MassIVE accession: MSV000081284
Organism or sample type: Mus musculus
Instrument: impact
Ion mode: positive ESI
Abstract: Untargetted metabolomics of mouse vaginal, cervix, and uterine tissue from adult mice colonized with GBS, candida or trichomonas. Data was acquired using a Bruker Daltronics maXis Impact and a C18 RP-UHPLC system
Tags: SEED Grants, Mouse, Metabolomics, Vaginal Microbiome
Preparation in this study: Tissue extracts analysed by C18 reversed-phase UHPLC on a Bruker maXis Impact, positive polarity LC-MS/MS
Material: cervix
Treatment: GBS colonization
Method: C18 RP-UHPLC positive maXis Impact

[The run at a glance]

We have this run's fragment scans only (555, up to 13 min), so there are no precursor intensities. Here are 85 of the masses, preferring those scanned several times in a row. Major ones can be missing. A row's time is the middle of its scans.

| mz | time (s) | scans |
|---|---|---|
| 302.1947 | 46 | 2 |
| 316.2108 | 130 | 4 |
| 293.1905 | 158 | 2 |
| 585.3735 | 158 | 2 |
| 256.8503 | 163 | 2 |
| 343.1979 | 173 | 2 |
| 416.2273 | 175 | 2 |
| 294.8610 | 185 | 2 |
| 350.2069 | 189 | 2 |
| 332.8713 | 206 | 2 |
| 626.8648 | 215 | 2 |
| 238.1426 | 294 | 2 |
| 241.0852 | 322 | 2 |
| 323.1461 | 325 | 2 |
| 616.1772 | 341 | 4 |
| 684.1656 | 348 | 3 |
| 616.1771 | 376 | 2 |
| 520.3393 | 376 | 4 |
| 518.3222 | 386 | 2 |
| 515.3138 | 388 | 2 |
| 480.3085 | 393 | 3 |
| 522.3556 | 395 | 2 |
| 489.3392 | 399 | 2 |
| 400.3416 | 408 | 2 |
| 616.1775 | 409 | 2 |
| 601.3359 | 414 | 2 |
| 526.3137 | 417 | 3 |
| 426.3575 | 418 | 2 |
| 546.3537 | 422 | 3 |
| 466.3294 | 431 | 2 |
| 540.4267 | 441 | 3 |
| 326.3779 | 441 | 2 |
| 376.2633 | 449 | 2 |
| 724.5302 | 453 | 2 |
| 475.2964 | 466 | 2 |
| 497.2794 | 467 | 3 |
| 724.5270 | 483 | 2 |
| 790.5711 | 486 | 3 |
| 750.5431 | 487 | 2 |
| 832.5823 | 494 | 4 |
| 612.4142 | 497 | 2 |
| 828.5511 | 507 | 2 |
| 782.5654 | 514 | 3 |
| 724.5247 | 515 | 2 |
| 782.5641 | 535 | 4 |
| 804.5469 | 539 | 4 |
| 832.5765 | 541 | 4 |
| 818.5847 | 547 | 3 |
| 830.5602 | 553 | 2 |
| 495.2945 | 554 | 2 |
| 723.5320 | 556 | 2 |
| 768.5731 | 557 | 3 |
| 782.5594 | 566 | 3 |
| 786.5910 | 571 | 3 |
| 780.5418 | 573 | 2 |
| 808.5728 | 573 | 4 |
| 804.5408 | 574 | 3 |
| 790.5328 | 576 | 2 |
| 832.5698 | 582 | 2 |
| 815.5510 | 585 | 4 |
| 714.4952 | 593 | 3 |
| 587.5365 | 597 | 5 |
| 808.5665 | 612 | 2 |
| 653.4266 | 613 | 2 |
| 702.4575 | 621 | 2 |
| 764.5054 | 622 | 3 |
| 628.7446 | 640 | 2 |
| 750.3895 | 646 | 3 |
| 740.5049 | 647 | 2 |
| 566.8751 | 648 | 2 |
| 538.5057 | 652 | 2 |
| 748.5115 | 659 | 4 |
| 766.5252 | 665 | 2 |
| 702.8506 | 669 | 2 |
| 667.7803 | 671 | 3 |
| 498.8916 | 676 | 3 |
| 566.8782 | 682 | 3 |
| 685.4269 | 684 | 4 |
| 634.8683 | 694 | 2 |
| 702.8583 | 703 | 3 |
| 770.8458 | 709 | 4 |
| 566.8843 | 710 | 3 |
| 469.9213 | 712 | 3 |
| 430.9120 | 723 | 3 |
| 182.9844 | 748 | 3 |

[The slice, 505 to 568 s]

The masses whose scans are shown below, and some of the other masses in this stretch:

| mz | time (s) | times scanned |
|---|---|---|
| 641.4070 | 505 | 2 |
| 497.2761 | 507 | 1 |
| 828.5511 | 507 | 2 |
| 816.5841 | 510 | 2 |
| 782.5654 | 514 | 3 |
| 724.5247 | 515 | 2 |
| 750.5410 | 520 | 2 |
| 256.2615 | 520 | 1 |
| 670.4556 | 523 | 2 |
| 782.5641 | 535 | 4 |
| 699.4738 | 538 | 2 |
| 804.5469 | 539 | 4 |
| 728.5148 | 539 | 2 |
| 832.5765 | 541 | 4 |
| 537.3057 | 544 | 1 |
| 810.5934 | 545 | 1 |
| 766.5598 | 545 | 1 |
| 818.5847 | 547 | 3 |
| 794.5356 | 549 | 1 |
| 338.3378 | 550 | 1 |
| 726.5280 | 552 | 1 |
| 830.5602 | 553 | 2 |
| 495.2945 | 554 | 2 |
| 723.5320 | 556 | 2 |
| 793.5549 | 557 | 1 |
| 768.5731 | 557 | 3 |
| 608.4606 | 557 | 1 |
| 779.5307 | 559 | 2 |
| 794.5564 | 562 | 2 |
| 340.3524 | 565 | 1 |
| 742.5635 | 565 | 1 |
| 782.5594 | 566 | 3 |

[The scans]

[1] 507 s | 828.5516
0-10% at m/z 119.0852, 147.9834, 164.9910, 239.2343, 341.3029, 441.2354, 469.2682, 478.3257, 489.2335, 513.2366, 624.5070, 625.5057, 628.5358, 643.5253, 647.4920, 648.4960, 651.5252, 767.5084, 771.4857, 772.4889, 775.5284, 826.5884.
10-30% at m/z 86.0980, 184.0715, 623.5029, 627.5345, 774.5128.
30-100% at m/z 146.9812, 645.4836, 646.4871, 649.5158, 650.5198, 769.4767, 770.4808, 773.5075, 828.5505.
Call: Tentative composition C46H80NNaO8P+.
Peak assignments:
828.5505 C46H80NNaO8P+ precursor
773.5075 C43H75NaO8P+ (loss of C3H5N)
769.4767 C43H71NaO8P+ (loss of C3H9N)
146.9812 C2H5NaO4P+

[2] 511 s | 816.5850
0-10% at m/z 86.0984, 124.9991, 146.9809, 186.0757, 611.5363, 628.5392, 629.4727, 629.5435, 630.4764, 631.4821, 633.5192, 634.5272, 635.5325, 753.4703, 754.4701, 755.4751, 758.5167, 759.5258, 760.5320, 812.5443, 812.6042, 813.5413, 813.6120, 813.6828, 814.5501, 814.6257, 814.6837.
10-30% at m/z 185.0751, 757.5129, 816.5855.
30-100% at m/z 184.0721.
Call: Tentative composition C46H84NNaO7P+. Likely class: Glycerophospholipids. A better scan would help confirm this.
Peak assignments:
816.5855 C46H84NNaO7P+ precursor
757.5129 C43H75NaO7P+ (loss of C3H9N)

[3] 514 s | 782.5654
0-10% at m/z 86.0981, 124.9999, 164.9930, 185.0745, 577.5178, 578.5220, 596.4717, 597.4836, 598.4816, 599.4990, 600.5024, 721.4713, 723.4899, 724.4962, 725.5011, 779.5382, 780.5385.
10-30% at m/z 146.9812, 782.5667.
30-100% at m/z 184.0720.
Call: Tentative composition C42H82NNaO8P+.
Peak assignments:
782.5667 C42H82NNaO8P+ precursor
146.9812 C2H5NaO4P+

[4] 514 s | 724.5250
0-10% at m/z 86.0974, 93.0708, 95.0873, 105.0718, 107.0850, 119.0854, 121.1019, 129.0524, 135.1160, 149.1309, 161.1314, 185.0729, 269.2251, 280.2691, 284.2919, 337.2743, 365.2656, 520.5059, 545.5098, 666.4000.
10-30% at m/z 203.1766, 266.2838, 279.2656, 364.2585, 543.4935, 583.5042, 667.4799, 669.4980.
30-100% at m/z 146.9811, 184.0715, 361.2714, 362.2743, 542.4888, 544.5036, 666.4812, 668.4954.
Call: The ion is C41H75NO7P+. A better scan would help confirm this.

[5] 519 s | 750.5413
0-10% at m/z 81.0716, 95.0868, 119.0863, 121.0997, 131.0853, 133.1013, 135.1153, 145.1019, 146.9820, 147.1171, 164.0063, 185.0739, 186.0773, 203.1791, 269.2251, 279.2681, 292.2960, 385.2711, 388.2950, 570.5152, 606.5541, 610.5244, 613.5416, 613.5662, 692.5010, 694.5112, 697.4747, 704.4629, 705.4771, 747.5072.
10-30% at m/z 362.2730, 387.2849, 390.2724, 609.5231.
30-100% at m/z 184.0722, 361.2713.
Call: The ion is C43H77NO7P+. A better scan would help confirm this.

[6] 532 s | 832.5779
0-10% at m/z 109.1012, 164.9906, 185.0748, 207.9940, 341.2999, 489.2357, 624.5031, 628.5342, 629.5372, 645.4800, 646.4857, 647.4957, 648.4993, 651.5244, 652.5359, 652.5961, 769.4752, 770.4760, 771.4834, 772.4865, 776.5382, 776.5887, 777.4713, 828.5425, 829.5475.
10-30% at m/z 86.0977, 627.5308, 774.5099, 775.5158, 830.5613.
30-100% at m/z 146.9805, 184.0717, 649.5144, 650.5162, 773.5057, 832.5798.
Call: Tentative composition C46H84NNaO8P+. Likely class: Glycerophospholipids.
Peak assignments:
832.5798 C46H84NNaO8P+ precursor
774.5099 C42H74NNaO8P+ (loss of C4H10)

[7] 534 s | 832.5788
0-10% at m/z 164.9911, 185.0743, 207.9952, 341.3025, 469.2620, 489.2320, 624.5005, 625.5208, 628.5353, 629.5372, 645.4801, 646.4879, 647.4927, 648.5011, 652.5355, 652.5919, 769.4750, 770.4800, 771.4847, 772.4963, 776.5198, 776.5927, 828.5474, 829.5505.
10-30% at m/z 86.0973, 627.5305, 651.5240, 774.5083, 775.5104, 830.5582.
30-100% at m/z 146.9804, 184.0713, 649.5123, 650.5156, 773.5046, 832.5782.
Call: Mass differences fit C3H9N to 773.5046. By mass alone: 86.0973 C5H12N+.

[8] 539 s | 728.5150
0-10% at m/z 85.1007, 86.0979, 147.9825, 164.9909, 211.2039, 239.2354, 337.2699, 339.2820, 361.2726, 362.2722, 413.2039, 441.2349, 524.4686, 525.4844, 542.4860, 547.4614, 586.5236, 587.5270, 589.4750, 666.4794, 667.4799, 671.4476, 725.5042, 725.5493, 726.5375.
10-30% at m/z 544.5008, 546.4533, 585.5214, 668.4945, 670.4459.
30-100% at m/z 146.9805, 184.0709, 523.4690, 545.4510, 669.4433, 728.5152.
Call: Mass differences fit C3H9N to 669.4433, C2H4O2 to 668.4945.

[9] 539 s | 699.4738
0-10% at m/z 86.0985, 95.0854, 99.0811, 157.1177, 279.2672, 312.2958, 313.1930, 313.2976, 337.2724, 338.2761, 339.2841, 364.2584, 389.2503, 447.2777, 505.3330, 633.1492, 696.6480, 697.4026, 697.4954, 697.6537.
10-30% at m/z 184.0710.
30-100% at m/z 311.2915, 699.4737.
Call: Tentative composition C37H68N2O8P+. A better scan would help confirm this.

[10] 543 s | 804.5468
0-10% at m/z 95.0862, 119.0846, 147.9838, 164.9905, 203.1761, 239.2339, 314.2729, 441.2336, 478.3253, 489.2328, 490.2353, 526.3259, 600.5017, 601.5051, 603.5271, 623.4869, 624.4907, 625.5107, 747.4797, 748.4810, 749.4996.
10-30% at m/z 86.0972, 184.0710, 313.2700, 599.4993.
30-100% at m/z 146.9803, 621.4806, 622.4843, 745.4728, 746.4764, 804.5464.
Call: Mass differences fit C3H9N to 745.4728. By mass alone: 86.0972 C5H12N+.

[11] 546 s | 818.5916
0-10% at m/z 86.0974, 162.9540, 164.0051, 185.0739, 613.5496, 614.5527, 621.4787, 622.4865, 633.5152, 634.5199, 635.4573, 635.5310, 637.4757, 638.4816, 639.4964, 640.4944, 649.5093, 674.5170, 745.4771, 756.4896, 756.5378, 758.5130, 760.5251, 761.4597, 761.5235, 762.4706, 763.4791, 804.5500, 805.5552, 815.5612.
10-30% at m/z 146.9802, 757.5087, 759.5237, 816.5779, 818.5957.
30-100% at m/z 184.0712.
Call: Tentative composition C44H85NO10P+.

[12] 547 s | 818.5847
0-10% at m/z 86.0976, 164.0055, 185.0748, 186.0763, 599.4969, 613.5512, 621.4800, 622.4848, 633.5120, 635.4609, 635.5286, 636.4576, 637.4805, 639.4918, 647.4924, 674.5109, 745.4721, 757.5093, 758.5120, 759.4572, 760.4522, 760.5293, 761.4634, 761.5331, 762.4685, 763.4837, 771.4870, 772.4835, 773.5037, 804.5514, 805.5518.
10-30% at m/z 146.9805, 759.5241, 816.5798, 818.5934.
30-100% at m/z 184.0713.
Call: Tentative composition C44H85NO10P+.

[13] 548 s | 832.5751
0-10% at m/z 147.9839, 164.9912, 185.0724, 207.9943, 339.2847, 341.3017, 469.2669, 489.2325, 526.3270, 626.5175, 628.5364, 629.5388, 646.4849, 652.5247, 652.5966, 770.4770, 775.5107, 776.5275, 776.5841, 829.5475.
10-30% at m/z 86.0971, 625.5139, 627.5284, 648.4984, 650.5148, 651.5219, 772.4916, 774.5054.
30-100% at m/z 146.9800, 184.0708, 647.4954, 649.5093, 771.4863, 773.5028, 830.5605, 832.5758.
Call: Mass differences fit C3H9N to 773.5028. By mass alone: 86.0971 C5H12N+.

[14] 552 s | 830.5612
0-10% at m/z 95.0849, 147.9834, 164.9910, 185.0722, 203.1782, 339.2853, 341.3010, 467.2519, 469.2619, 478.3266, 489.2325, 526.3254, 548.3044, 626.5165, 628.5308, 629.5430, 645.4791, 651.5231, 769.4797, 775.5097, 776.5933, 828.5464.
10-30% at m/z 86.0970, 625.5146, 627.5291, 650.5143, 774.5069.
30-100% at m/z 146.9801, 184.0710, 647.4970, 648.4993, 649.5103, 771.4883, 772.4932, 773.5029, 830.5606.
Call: Mass differences fit C3H9N to 771.4883. By mass alone: 86.0970 C5H12N+.

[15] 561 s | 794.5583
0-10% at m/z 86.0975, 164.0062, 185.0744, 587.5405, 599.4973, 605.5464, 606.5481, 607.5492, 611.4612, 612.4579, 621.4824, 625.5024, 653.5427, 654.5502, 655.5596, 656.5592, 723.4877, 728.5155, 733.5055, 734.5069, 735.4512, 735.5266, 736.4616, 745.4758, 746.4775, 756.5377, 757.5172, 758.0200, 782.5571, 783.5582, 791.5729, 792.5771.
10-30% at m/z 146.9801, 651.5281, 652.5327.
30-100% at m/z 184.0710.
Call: Tentative composition C45H79NO8P+. What was isolated is the M+2 isotope of that ion.

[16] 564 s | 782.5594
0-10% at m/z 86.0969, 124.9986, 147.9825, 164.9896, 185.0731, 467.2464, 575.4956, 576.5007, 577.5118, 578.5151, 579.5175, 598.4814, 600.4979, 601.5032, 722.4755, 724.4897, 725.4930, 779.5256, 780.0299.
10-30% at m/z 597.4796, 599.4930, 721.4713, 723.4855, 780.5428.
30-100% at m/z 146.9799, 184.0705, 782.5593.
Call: Tentative composition C42H80NNaO8P+. What was isolated is the M+2 isotope of that ion.

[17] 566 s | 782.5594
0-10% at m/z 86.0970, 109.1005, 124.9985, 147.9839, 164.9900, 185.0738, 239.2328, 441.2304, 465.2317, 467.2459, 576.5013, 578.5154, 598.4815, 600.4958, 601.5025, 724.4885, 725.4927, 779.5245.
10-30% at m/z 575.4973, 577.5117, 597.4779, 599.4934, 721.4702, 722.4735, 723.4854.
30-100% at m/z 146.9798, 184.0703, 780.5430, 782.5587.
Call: Mass differences fit C3H9N to 723.4854. By mass alone: 86.0970 C5H12N+.

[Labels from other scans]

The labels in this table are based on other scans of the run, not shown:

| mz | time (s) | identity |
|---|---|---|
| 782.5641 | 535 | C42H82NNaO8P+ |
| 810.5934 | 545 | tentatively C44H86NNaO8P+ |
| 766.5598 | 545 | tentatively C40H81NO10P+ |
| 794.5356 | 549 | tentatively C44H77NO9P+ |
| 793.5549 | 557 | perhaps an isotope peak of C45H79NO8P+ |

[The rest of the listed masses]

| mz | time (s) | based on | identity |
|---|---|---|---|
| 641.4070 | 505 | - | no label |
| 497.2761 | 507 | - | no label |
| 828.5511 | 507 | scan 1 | tentatively C46H80NNaO8P+ |
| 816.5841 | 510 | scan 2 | tentatively C46H84NNaO7P+ |
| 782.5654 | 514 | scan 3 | tentatively C42H82NNaO8P+ |
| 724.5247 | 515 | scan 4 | probably C41H75NO7P+ |
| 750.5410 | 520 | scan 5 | probably C43H77NO7P+ |
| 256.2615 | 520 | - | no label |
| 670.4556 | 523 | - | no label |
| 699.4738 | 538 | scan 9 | tentatively C37H68N2O8P+ |
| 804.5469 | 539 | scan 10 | no label |
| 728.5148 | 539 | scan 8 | no label |
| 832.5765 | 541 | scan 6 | tentatively C46H84NNaO8P+ |
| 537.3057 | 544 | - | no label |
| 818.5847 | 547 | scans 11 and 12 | tentatively C44H85NO10P+ |
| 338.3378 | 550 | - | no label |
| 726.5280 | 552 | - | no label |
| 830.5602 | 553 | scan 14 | no label |
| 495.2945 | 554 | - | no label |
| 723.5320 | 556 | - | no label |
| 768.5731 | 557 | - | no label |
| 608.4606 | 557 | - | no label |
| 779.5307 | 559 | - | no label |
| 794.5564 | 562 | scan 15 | perhaps an isotope peak of C45H79NO8P+ |
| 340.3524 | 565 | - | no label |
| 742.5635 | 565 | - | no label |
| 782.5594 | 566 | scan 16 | perhaps an isotope peak of C42H80NNaO8P+ |